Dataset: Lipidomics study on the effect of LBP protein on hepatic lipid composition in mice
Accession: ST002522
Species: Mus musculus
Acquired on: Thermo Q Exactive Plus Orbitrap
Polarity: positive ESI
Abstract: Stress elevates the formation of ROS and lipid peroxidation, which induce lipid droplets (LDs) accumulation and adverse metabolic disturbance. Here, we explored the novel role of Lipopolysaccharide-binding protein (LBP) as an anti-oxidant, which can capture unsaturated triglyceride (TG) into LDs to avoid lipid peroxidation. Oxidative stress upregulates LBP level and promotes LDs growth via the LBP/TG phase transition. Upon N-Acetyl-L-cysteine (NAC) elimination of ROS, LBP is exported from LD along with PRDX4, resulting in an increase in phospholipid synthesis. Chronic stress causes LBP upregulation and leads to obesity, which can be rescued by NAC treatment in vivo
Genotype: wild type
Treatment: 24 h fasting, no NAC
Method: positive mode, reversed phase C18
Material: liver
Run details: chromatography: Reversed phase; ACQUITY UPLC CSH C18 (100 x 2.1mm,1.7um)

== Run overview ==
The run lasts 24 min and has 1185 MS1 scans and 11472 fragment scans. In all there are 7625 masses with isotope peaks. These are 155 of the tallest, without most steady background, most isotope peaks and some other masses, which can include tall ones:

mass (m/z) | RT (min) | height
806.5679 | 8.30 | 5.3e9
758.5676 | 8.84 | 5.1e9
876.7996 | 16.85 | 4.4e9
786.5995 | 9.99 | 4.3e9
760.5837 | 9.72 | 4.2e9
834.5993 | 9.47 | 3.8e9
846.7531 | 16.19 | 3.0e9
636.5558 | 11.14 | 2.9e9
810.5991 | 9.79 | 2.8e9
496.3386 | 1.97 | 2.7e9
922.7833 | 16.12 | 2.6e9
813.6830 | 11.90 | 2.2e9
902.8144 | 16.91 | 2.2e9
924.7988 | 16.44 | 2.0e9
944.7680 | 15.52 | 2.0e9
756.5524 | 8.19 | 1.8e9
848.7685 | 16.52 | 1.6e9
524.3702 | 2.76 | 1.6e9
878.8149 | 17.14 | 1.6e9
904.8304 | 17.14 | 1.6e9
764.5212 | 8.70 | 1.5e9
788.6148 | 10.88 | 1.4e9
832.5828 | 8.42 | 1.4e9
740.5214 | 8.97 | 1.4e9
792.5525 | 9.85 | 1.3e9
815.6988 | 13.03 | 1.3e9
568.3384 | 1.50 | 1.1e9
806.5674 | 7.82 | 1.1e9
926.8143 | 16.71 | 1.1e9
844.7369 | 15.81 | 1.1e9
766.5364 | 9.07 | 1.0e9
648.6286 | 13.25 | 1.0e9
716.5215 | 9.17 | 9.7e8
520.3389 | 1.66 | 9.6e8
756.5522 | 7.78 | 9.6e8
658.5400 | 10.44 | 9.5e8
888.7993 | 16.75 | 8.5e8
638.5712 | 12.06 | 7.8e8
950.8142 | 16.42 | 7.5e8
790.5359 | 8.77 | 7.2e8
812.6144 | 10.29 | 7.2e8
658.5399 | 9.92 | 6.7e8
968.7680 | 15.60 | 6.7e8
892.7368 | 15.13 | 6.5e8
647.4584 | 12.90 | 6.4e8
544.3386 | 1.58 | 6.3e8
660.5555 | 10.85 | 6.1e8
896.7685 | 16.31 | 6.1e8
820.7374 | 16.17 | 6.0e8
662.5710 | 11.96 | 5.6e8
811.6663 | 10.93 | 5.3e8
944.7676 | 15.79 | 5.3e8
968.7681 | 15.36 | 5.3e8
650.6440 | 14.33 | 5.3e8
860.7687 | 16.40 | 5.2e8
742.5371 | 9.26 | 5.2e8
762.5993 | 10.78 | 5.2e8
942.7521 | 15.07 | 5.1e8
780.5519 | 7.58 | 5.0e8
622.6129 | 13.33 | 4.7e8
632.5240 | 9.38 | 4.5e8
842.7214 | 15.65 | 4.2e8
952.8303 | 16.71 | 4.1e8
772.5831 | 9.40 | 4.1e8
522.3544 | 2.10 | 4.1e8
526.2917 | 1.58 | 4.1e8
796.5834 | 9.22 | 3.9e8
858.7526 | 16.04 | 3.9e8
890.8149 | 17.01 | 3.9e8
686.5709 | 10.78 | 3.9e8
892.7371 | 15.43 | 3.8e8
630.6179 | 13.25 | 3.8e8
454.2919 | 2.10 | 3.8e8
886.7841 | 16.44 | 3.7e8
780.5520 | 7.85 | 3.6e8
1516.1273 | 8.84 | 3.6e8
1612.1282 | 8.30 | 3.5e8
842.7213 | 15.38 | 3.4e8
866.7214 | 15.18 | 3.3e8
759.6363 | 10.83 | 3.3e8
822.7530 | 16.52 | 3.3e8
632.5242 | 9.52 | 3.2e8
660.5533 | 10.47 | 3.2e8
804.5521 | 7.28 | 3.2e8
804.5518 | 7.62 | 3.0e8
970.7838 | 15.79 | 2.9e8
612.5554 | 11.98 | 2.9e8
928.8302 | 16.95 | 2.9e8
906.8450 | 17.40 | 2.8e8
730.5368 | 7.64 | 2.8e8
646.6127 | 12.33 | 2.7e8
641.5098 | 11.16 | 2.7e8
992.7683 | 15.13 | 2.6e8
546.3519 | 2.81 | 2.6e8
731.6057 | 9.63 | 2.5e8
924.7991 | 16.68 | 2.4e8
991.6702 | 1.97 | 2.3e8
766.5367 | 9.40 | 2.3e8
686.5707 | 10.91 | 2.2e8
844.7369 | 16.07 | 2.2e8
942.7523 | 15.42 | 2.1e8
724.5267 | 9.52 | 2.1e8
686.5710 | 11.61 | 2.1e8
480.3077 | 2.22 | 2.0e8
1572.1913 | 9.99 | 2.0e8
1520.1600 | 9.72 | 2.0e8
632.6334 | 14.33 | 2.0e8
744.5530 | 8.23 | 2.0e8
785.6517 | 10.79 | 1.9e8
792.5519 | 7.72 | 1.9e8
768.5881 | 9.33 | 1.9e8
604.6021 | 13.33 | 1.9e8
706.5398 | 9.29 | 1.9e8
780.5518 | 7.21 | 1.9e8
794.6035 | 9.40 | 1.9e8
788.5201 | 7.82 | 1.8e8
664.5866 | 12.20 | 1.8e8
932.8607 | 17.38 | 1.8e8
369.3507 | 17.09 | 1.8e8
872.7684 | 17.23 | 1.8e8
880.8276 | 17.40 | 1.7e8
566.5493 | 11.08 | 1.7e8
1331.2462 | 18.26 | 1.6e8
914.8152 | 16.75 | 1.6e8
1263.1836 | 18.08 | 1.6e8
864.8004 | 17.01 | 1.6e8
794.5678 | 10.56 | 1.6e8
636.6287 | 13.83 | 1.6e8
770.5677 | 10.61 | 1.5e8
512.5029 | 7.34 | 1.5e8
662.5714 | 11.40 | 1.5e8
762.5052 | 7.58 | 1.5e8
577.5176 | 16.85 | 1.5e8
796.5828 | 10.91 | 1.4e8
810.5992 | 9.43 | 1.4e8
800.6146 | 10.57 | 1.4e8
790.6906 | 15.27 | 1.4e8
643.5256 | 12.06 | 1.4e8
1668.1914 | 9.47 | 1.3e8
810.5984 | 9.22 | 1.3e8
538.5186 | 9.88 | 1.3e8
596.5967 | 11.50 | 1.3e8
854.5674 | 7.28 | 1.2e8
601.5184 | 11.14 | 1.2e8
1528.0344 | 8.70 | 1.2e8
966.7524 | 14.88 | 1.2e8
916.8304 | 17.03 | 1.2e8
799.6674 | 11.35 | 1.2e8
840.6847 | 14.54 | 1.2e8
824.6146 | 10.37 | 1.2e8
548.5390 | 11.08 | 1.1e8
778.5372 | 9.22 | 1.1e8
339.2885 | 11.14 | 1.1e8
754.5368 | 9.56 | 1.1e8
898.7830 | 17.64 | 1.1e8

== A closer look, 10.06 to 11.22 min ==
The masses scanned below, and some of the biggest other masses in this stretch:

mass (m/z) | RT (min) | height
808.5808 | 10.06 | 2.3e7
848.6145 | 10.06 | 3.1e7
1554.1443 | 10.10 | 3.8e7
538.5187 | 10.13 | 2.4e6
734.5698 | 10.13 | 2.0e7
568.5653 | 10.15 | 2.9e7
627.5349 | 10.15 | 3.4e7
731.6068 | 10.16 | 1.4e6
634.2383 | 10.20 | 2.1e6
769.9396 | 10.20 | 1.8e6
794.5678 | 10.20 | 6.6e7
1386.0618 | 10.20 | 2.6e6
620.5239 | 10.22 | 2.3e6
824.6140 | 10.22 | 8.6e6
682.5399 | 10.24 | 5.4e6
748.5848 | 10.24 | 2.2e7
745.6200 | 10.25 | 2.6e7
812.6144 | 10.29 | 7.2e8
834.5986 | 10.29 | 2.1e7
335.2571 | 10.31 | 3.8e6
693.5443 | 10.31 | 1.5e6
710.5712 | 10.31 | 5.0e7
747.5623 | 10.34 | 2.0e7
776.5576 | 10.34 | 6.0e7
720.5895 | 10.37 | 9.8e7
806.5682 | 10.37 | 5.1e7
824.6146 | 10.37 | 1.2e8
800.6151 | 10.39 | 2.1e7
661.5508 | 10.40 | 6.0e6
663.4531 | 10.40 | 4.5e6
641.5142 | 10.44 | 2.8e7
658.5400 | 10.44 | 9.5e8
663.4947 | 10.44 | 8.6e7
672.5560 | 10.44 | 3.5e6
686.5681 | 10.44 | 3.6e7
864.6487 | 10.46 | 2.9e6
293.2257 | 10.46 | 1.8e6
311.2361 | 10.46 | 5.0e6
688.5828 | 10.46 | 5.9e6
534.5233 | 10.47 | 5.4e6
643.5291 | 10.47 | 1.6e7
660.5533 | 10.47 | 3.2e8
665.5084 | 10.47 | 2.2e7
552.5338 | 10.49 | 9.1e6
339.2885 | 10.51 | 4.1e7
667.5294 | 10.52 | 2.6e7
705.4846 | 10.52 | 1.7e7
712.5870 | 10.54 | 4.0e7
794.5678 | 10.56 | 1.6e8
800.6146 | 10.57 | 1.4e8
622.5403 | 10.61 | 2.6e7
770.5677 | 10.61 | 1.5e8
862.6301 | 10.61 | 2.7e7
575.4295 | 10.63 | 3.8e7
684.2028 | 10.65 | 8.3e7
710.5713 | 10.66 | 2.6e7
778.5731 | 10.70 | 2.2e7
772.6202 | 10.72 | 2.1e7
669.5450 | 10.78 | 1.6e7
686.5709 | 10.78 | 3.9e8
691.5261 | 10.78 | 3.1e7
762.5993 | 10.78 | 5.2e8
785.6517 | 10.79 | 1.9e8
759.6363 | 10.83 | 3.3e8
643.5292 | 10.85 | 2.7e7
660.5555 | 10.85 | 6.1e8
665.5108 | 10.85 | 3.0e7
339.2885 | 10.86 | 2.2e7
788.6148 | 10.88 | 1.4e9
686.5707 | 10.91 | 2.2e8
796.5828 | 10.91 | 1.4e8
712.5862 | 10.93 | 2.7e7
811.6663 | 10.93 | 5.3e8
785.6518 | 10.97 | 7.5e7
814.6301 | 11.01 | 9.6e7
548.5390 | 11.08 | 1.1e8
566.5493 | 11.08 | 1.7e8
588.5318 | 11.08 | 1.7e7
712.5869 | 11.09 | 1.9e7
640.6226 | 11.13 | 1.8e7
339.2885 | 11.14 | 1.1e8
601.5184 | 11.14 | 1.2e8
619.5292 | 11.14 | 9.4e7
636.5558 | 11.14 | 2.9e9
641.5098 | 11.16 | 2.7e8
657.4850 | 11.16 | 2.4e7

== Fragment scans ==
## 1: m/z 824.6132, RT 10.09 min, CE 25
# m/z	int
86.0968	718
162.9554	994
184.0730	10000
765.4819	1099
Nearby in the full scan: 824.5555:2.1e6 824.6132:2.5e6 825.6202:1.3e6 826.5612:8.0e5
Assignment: Ion formula C47H87NO8P+; adduct and structure open. Class: Glycerophospholipids.
Peak assignments: 86.0968 C5H12N+; 184.0730 C5H15NO4P+

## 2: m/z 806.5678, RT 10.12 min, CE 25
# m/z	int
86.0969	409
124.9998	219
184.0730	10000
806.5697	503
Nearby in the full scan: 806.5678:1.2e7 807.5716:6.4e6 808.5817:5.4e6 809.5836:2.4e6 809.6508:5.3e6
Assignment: [M+H]+ of PC 38:6, C46H80NO8P.
Peak assignments: 86.0969 C5H12N+; 184.0730 C5H15NO4P+; 806.5697 C46H81NO8P+ precursor

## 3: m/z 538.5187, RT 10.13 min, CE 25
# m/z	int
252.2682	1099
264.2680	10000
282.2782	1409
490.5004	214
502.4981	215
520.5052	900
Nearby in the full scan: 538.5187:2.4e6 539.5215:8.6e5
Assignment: [M+H]+ of Cer 18:1;O2/16:0, C34H67NO3 (rule-based lipid annotation).
Peak assignments: 252.2682 C17H34N+; 264.2680 C18H34N+

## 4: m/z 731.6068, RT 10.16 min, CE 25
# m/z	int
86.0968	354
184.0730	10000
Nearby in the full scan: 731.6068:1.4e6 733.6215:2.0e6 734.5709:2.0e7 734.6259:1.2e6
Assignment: [M+H]+ of SM 36:1;O2, C41H83N2O6P (rule-based lipid annotation). Only the total of carbons and double bonds is known.
Peak assignments: 184.0730 C5H15NO4P+

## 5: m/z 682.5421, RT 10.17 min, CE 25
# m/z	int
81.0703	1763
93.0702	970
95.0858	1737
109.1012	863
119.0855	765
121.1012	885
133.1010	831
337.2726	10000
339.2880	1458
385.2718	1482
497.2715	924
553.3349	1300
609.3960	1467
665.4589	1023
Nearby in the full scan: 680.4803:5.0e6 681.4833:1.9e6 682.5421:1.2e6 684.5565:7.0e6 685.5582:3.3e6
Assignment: [M+NH4]+ of DG 18:2_22:6, C43H68O5 (rule-based lipid annotation). Double-bond positions are not determined.
Peak assignments: 81.0703 C6H9+; 93.0702 C7H9+; 95.0858 C7H11+; 109.1012 C8H13+; 119.0855 C9H11+; 121.1012 C9H13+; 133.1010 C10H13+

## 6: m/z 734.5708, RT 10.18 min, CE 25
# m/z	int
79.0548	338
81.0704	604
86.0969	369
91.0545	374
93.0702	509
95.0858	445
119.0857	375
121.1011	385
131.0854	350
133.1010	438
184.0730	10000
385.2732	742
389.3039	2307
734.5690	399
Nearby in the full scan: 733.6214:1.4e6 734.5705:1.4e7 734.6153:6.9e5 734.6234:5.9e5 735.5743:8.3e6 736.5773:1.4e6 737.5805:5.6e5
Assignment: [M+H]+ of PC 32:0, C40H80NO8P (rule-based lipid annotation). Only the total of carbons and double bonds is known.
Peak assignments: 81.0704 C6H9+; 93.0702 C7H9+; 95.0858 C7H11+; 133.1010 C10H13+; 184.0730 C5H15NO4P+; 734.5690 C40H81NO8P+ precursor

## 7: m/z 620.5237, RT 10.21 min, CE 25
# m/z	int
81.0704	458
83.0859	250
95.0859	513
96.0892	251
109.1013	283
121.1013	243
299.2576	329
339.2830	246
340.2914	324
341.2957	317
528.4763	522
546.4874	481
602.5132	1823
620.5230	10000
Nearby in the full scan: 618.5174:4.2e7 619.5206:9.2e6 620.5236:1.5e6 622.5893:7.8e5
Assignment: Tentative composition C38H70NO5+.
Peak assignments: 81.0704 C6H9+; 83.0859 C6H11+; 95.0859 C7H11+; 109.1013 C8H13+; 121.1013 C9H13+; 299.2576 C18H35O3+; 546.4874 C35H64NO3+ (loss of C3H6O2); 602.5132 C38H68NO4+ (loss of H2O); 620.5230 C38H70NO5+ precursor

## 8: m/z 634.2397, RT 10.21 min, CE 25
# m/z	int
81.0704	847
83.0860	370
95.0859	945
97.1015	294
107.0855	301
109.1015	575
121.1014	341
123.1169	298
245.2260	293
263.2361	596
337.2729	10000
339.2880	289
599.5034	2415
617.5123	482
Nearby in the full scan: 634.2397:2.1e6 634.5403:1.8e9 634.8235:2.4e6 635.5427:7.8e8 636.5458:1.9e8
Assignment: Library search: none. No confident formula. Fragments with one fitting formula: 109.1015 C8H13+, 95.0859 C7H11+, 81.0704 C6H9+. The spectrum may be mixed.

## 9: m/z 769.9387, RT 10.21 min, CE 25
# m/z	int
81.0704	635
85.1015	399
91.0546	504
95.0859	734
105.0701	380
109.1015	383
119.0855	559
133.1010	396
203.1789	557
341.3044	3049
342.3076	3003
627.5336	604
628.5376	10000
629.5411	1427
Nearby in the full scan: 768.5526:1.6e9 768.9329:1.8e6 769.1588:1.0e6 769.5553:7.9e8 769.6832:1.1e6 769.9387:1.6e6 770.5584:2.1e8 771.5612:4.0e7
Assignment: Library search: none. No confident formula. Fragments with one fitting formula: 119.0855 C9H11+, 95.0859 C7H11+, 91.0546 C7H7+, 81.0704 C6H9+. The spectrum may be mixed.

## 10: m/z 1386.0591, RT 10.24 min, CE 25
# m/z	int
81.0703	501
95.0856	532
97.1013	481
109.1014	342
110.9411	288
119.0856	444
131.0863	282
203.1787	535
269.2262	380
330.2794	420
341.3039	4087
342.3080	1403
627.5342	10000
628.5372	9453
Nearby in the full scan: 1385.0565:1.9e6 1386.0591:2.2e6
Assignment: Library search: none. No confident formula. Fragments with one fitting formula: 95.0856 C7H11+, 81.0703 C6H9+.

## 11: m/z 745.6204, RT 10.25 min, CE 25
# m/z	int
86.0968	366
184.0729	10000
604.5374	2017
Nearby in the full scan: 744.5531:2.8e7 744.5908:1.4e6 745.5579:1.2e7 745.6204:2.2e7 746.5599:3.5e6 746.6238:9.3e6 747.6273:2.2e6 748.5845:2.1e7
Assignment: Lipid: SM 37:1;O2 (C42H85N2O6P, [M+H]+). Sum composition; the individual chains are not resolved.
Peak assignments: 184.0729 C5H15NO4P+

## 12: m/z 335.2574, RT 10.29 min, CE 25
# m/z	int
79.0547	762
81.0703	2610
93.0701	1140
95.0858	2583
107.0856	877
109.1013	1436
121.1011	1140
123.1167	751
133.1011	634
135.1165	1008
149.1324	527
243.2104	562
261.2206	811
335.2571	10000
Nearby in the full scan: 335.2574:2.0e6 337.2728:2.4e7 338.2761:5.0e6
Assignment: Ion formula C21H35O3+; adduct and structure open. Possibly formed in the source.
Peak assignments: 79.0547 C6H7+; 81.0703 C6H9+; 93.0701 C7H9+; 95.0858 C7H11+; 107.0856 C8H11+; 109.1013 C8H13+; 121.1011 C9H13+; 123.1167 C9H15+; 133.1011 C10H13+; 135.1165 C10H15+; 149.1324 C11H17+; 243.2104 C18H27+ (loss of C3H8O3); 335.2571 C21H35O3+ precursor

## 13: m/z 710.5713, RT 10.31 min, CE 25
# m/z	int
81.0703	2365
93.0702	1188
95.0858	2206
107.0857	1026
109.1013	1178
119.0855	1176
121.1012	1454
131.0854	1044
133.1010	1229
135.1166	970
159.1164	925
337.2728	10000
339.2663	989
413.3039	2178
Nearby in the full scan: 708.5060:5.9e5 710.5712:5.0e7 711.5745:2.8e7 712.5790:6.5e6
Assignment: Level 3: DG 18:2_24:6 | C45H72O5 | [M+NH4]+.
Peak assignments: 81.0703 C6H9+; 93.0702 C7H9+; 95.0858 C7H11+; 107.0857 C8H11+; 109.1013 C8H13+; 119.0855 C9H11+; 121.1012 C9H13+; 131.0854 C10H11+; 133.1010 C10H13+; 135.1166 C10H15+; 159.1164 C12H15+

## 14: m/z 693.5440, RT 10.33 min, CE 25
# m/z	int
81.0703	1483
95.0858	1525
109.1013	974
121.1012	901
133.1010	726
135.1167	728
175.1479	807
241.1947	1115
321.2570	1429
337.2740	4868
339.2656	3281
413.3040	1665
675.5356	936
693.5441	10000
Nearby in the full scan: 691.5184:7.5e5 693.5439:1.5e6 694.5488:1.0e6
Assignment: Appears at about the same time as scan 13, and together they fit one molecule, C45H72O5, as [M+NH4]+ there and [M+H]+ here. So this ion is probably C45H73O5+.
Peak assignments: 81.0703 C6H9+; 95.0858 C7H11+; 109.1013 C8H13+; 121.1012 C9H13+; 133.1010 C10H13+; 135.1167 C10H15+; 175.1479 C13H19+; 241.1947 C18H25+; 321.2570 C24H33+; 337.2740 C21H37O3+; 413.3040 C27H41O3+; 675.5356 C45H71O4+ (loss of H2O); 693.5441 C45H73O5+ precursor

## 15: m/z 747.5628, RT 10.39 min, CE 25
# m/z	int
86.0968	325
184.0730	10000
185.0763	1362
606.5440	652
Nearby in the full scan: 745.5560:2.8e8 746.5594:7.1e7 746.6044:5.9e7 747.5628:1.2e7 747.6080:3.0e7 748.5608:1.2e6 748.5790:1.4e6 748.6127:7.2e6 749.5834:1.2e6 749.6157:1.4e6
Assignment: Tentative composition C40H80N2O8P+. This ion alone may not settle the call. The spectrum may be mixed.
Peak assignments: 184.0730 C5H15NO4P+; 606.5440 C38H72NO4+

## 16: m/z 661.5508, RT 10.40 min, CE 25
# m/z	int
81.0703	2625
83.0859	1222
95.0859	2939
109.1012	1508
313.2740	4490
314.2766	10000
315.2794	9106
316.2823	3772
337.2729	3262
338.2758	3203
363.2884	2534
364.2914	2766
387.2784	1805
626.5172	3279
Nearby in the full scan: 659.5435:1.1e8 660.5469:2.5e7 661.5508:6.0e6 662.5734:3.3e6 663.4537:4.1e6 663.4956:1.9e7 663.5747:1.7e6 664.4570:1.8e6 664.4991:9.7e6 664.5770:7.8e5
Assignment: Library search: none. No confident formula. Mass differences fit H2O + NH3 to 626.5172. Fragments with one fitting formula: 109.1012 C8H13+, 95.0859 C7H11+, 83.0859 C6H11+, 81.0703 C6H9+.

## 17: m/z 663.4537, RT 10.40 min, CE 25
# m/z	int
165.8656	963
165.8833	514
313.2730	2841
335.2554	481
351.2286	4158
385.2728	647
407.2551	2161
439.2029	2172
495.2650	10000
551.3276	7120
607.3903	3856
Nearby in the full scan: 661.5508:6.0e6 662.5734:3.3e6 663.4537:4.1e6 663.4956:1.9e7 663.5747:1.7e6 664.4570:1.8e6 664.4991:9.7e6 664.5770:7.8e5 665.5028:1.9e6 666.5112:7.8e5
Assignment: Tentatively Tris(2,4-di-tert-butylphenyl)phosphate, CC(C)(C)c1ccc(OP(=O)(Oc2ccc(C(C)(C)C)cc2C(C)(C)C)Oc2ccc(C(C)(C)C)cc2C(C)(C)C)c(C(C)(C)C)c1 (C42H63O4P, [M+H]+). Class: Organic phosphoric acids and derivatives. The spectrum may be mixed.
Possible structures for C42H63O4P [M+H]+ (probability): 52% Tris(2,4-di-tert-butylphenyl)phosphate, CC(C)(C)c1ccc(OP(=O)(Oc2ccc(C(C)(C)C)cc2C(C)(C)C)Oc2ccc(C(C)(C)C)cc2C(C)(C)C)c(C(C)(C)C)c1; 4% tris(3,5-ditert-butylphenyl) phosphate, CC(C)(C)c1cc(OP(=O)(Oc2cc(C(C)(C)C)cc(C(C)(C)C)c2)Oc2cc(C(C)(C)C)cc(C(C)(C)C)c2)cc(C(C)(C)C)c1; 44% other
Peak assignments: 439.2029 C26H32O4P+; 495.2650 C30H40O4P+; 551.3276 C34H48O4P+; 607.3903 C38H56O4P+ (loss of C4H8)

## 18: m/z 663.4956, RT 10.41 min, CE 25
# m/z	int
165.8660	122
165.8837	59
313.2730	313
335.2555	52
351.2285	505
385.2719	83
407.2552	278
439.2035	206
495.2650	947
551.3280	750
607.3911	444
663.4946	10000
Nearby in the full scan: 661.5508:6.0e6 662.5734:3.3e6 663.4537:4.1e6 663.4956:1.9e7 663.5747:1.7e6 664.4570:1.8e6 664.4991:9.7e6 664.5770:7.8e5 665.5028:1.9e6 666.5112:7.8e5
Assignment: Ion formula C41H68NaO5+; adduct and structure open. This ion alone may not settle the call.

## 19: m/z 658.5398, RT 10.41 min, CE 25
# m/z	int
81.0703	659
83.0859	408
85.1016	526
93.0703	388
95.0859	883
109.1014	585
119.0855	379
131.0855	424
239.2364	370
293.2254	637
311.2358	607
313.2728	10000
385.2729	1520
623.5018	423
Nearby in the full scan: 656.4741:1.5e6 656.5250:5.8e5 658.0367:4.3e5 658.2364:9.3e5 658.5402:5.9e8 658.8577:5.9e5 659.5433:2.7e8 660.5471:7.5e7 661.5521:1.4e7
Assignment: Comes out with scan 18, and the two masses fit one molecule, C41H68O5, as [M+Na]+ there and [M+NH4]+ here. Level 3: DG 16:0_22:6 | C41H68O5 | [M+NH4]+.
Peak assignments: 81.0703 C6H9+; 83.0859 C6H11+; 85.1016 C6H13+; 95.0859 C7H11+; 109.1014 C8H13+; 131.0855 C10H11+; 385.2729 C25H37O3+; 623.5018 C41H67O4+ (loss of H2O + NH3)

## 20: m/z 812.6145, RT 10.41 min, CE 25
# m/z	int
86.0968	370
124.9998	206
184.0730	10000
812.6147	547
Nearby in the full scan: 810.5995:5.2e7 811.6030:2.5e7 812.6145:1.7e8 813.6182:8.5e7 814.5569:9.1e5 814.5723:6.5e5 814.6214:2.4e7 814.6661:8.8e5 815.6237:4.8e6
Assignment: [M+H]+ of PC 38:3, C46H86NO8P.
Peak assignments: 184.0730 C5H15NO4P+; 812.6147 C46H87NO8P+ precursor

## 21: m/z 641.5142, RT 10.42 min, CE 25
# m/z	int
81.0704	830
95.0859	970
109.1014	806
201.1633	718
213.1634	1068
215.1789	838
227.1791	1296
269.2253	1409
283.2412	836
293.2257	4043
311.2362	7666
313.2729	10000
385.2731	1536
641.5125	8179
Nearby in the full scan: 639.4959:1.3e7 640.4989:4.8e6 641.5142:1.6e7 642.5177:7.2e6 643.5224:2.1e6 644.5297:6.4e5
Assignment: Appears at about the same time as scan 19, and the two masses fit one molecule, C41H68O5, as [M+NH4]+ there and [M+H]+ here. The ion is then C41H69O5+.
Peak assignments: 81.0704 C6H9+; 95.0859 C7H11+; 109.1014 C8H13+; 201.1633 C15H21+; 213.1634 C16H21+; 215.1789 C16H23+; 227.1791 C17H23+; 293.2257 C22H29+; 311.2362 C22H31O+; 385.2731 C25H37O3+; 641.5125 C41H69O5+ precursor

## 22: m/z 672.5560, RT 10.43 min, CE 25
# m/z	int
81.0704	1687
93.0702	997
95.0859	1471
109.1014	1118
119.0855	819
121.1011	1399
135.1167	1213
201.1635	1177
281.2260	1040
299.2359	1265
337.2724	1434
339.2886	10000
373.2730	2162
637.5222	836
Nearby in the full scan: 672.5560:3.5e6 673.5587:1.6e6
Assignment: Level 3: DG 18:1_21:5 | C42H70O5 | [M+NH4]+. Double-bond positions are not determined.
Peak assignments: 81.0704 C6H9+; 93.0702 C7H9+; 95.0859 C7H11+; 109.1014 C8H13+; 119.0855 C9H11+; 121.1011 C9H13+; 135.1167 C10H15+; 201.1635 C15H21+; 281.2260 C21H29+; 339.2886 C21H39O3+; 373.2730 C24H37O3+; 637.5222 C42H69O4+ (loss of H2O + NH3)

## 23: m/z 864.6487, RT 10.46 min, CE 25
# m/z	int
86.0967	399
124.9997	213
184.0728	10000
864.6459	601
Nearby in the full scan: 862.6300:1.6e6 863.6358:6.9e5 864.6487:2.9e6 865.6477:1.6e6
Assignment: phosphatidylcholine; PC 42:5; C50H90NO8P; [M+H]+.
Peak assignments: 184.0728 C5H15NO4P+; 864.6459 C50H91NO8P+ precursor

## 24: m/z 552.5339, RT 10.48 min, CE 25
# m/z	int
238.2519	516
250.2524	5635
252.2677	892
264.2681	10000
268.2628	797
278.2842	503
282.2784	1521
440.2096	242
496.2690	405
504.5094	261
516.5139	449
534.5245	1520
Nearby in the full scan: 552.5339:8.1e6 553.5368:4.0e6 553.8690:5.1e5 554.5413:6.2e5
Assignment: Lipid: Cer 35:1;O2 (C35H69NO3, [M+H]+). Only the total of carbons and double bonds is known.
Peak assignments: 250.2524 C17H32N+; 264.2681 C18H34N+; 278.2842 C19H36N+; 516.5139 C35H66NO+ (loss of 2 H2O); 534.5245 C35H68NO2+ (loss of H2O)

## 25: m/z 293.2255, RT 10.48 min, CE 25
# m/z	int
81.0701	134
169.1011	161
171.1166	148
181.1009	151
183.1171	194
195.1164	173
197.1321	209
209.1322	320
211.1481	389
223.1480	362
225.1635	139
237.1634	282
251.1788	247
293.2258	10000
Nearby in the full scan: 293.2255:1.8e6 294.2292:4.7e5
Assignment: Ion formula C22H29+; adduct and structure open. This ion alone may not settle the call.
Peak assignments: 81.0701 C6H9+; 169.1011 C13H13+; 171.1166 C13H15+; 181.1009 C14H13+; 183.1171 C14H15+; 195.1164 C15H15+ (loss of C7H14); 197.1321 C15H17+ (loss of C7H12); 209.1322 C16H17+ (loss of C6H12); 211.1481 C16H19+ (loss of C6H10); 223.1480 C17H19+ (loss of C5H10); 225.1635 C17H21+ (loss of C5H8); 237.1634 C18H21+ (loss of C4H8); 251.1788 C19H23+ (loss of C3H6); 293.2258 C22H29+ precursor

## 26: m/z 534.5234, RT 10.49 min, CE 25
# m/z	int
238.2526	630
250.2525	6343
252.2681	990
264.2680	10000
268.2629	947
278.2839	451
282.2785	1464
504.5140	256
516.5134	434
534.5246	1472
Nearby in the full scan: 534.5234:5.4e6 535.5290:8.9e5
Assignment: Comes out with scan 24, and the two masses fit one molecule, C35H69NO3, as [M+H]+ there and [M+H-H2O]+ here. The ion is then C35H68NO2+.
Peak assignments: 238.2526 C16H32N+; 250.2525 C17H32N+; 252.2681 C17H34N+; 264.2680 C18H34N+; 268.2629 C17H34NO+; 278.2839 C19H36N+; 282.2785 C18H36NO+; 516.5134 C35H66NO+ (loss of H2O); 534.5246 C35H68NO2+ precursor

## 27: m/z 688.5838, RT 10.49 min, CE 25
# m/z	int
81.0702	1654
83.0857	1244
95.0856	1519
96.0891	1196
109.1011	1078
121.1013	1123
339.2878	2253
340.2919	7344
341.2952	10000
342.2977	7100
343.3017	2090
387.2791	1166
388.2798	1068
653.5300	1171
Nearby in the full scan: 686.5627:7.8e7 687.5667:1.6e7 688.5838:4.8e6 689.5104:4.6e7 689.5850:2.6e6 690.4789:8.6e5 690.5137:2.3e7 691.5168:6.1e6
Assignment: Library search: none. No confident formula. Fragments with one fitting formula: 121.1013 C9H13+, 109.1011 C8H13+, 95.0856 C7H11+, 83.0857 C6H11+, 81.0702 C6H9+.

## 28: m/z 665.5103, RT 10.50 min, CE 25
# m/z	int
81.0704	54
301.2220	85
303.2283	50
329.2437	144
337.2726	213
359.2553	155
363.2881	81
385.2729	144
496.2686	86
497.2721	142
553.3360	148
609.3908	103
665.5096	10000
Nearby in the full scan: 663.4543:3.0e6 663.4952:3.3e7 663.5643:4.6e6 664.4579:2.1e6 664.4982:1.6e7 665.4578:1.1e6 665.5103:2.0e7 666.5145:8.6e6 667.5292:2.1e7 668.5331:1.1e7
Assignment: Tentative composition C41H70NaO5+.

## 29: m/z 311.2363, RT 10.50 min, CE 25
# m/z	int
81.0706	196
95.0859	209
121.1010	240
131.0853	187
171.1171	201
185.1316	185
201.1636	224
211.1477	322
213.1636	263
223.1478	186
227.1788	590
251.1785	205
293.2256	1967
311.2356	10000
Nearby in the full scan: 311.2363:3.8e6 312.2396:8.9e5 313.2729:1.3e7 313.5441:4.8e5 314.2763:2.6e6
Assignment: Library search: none. Formula candidates: C22H31O+ 0.94. Assuming C22H31O+: fragments: 293.2256 C22H29+, 223.1478 C17H19+, 213.1636 C16H21+, 211.1477 C16H19+, 201.1636 C15H21+, 171.1171 C13H15+, 131.0853 C10H11+, 121.1010 C9H13+, 95.0859 C7H11+, 81.0706 C6H9+.

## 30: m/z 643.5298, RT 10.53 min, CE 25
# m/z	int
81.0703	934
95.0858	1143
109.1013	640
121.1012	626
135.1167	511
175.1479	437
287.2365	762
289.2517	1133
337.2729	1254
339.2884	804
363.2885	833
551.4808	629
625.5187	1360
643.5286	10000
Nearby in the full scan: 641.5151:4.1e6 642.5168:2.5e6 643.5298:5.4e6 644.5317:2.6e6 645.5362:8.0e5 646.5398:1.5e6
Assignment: Tentative composition C41H71O5+.
Peak assignments: 81.0703 C6H9+; 95.0858 C7H11+; 109.1013 C8H13+; 121.1012 C9H13+; 135.1167 C10H15+; 175.1479 C13H19+; 287.2365 C20H31O+; 337.2729 C21H37O3+; 363.2885 C23H39O3+; 625.5187 C41H69O4+ (loss of H2O); 643.5286 C41H71O5+ precursor

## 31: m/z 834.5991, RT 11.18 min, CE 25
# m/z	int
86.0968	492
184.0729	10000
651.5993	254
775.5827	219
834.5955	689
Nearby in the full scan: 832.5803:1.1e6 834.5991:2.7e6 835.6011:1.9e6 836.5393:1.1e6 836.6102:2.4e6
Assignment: This mass peaks at the same time as that of scan 20, and the two masses fit one molecule, C46H86NO8P, as [M+H]+ there and [M+Na]+ here. So this ion is probably C46H86NNaO8P+.
Peak assignments: 86.0968 C5H12N+; 834.5955 C46H86NNaO8P+ precursor

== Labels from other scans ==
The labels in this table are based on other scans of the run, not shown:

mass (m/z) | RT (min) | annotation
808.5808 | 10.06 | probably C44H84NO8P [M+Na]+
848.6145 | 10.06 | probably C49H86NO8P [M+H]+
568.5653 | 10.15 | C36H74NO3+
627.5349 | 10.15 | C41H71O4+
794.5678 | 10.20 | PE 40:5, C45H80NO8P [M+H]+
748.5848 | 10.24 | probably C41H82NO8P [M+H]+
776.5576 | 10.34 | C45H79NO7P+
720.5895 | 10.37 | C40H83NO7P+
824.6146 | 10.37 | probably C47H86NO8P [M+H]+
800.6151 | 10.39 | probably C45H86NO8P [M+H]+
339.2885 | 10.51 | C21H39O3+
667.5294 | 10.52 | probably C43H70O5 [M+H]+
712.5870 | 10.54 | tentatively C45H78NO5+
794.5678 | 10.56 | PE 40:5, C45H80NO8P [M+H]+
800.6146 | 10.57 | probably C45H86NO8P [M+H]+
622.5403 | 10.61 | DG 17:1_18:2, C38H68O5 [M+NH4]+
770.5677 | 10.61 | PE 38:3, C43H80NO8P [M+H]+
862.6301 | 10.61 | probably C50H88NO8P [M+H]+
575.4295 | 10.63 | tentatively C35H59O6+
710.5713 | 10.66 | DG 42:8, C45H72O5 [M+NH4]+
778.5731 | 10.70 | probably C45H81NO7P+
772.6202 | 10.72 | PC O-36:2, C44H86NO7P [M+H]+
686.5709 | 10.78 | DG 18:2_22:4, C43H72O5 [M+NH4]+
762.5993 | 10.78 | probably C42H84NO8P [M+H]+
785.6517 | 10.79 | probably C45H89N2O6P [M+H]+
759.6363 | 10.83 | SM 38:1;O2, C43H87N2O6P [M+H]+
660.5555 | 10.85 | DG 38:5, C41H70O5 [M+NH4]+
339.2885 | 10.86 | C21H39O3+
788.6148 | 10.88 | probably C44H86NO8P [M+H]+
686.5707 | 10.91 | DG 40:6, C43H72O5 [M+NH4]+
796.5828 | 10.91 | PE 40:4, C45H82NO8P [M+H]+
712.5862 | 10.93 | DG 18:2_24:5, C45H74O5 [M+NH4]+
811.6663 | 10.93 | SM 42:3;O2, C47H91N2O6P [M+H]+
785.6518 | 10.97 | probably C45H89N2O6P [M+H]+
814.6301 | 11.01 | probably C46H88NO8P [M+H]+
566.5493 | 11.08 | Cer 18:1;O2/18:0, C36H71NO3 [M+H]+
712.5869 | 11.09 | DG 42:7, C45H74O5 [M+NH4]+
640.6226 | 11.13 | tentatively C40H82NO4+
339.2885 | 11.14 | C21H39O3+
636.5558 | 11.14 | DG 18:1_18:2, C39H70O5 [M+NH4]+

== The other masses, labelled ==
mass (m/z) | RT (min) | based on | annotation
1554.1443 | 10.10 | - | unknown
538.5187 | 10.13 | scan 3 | Cer 18:1;O2/16:0, C34H67NO3 [M+H]+
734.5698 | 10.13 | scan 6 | PC 32:0, C40H80NO8P [M+H]+
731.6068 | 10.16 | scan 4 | SM 36:1;O2, C41H83N2O6P [M+H]+
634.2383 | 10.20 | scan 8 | unknown
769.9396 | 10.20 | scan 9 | unknown
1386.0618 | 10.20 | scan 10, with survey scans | probably an isotope peak of 1385.0579
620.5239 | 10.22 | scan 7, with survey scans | probably an isotope peak of 617.5138, and not the ion that its scan alone suggests
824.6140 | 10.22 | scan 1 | C47H87NO8P+
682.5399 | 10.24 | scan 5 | DG 18:2_22:6, C43H68O5 [M+NH4]+
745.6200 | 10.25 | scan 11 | SM 37:1;O2, C42H85N2O6P [M+H]+
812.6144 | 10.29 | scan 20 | PC 38:3, C46H86NO8P [M+H]+
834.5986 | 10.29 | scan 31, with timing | probably [M+Na]+ of the molecule that gives 812.6144 (PC 38:3)
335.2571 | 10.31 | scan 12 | C21H35O3+
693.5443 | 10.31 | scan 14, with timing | probably [M+H]+ of the molecule that gives 710.5712 (DG 18:2_24:6)
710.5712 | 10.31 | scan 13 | DG 18:2_24:6, C45H72O5 [M+NH4]+
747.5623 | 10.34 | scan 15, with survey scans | probably an isotope peak of 744.5526, and not the ion that its scan alone suggests
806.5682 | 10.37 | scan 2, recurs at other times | PC 38:6, C46H80NO8P [M+H]+ (perhaps background, or a peak's tail)
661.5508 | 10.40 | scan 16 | unknown
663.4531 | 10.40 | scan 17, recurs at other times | tentatively Tris(2,4-di-tert-butylphenyl)phosphate, C42H63O4P [M+H]+ (the spectrum may be mixed), usually a lab contaminant (perhaps background, or a peak's tail)
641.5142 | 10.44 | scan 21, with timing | probably [M+H]+ of the molecule that gives 658.5400 (DG 16:0_22:6)
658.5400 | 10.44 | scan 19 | DG 16:0_22:6, C41H68O5 [M+NH4]+
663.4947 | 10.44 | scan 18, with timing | probably [M+Na]+ of the molecule that gives 658.5400 (DG 16:0_22:6)
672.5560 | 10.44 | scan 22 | DG 18:1_21:5, C42H70O5 [M+NH4]+
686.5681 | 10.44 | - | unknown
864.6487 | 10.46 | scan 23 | PC 42:5, C50H90NO8P [M+H]+
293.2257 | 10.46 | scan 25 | probably C22H29+
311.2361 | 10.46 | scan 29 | unknown
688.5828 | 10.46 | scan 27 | unknown
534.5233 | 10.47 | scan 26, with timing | probably [M+H-H2O]+ of the molecule that gives 552.5338 (Cer 35:1;O2)
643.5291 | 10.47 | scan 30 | tentatively C41H71O5+, which with 665.5084 and 660.5533 fits [M+H]+ of C41H70O5
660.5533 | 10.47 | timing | probably [M+NH4]+ of the molecule that gives 643.5291 (tentatively C41H70O5)
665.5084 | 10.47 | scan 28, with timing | probably [M+Na]+ of the molecule that gives 643.5291 (tentatively C41H70O5)
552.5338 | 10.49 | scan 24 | Cer 35:1;O2, C35H69NO3 [M+H]+
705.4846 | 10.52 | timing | probably [M+K]+ of the molecule that gives 667.5294 (C43H70O5)
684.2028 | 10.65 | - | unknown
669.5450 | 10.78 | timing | probably [M+H]+ of the molecule that gives 686.5709 (DG 18:2_22:4)
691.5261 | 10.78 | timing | probably [M+Na]+ of the molecule that gives 686.5709 (DG 18:2_22:4)
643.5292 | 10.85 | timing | probably [M+H]+ of the molecule that gives 660.5555 (DG 38:5)
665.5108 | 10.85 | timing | probably [M+Na]+ of the molecule that gives 660.5555 (DG 38:5)
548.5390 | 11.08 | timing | probably [M+H-H2O]+ of the molecule that gives 566.5493 (Cer 18:1;O2/18:0)
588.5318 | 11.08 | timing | probably [M+Na]+ of the molecule that gives 566.5493 (Cer 18:1;O2/18:0)
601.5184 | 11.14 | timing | probably [M+H-H2O]+ of the molecule that gives 636.5558 (DG 18:1_18:2)
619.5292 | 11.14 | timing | probably [M+H]+ of the molecule that gives 636.5558 (DG 18:1_18:2)
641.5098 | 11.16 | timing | probably [M+Na]+ of the molecule that gives 636.5558 (DG 18:1_18:2)
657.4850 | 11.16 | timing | probably [M+K]+ of the molecule that gives 636.5558 (DG 18:1_18:2)

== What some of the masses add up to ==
- At 10.29 min, 2 masses probably come from one molecule, PC 38:3 (C46H86NO8P): 812.6144 [M+H]+ and 834.5986 [M+Na]+.
- At 10.31 min, 2 masses probably come from one molecule, DG 18:2_24:6 (C45H72O5): 710.5712 [M+NH4]+ and 693.5443 [M+H]+.
- At 10.44 min, 3 masses probably come from one molecule, DG 16:0_22:6 (C41H68O5): 658.5400 [M+NH4]+, 641.5142 [M+H]+ and 663.4947 [M+Na]+.
- At 10.47 min, 3 masses probably come from one molecule, C41H70O5: 643.5291 [M+H]+, 665.5084 [M+Na]+ and 660.5533 [M+NH4]+.
- At 10.49 min, 2 masses probably come from one molecule, Cer 35:1;O2 (C35H69NO3): 552.5338 [M+H]+ and 534.5233 [M+H-H2O]+.
- At 10.52 min, 2 masses probably come from one molecule, C43H70O5: 667.5294 [M+H]+ and 705.4846 [M+K]+.
- At 10.78 min, 3 masses probably come from one molecule, DG 18:2_22:4 (C43H72O5): 686.5709 [M+NH4]+, 669.5450 [M+H]+ and 691.5261 [M+Na]+.
- At 10.85 min, 3 masses probably come from one molecule, DG 38:5 (C41H70O5): 660.5555 [M+NH4]+, 643.5292 [M+H]+ and 665.5108 [M+Na]+.
- At 11.08 min, 3 masses probably come from one molecule, Cer 18:1;O2/18:0 (C36H71NO3): 566.5493 [M+H]+, 588.5318 [M+Na]+ and 548.5390 [M+H-H2O]+.
- At 11.14 min, 5 masses probably come from one molecule, DG 18:1_18:2 (C39H70O5): 636.5558 [M+NH4]+, 619.5292 [M+H]+, 641.5098 [M+Na]+, 657.4850 [M+K]+ and 601.5184 [M+H-H2O]+.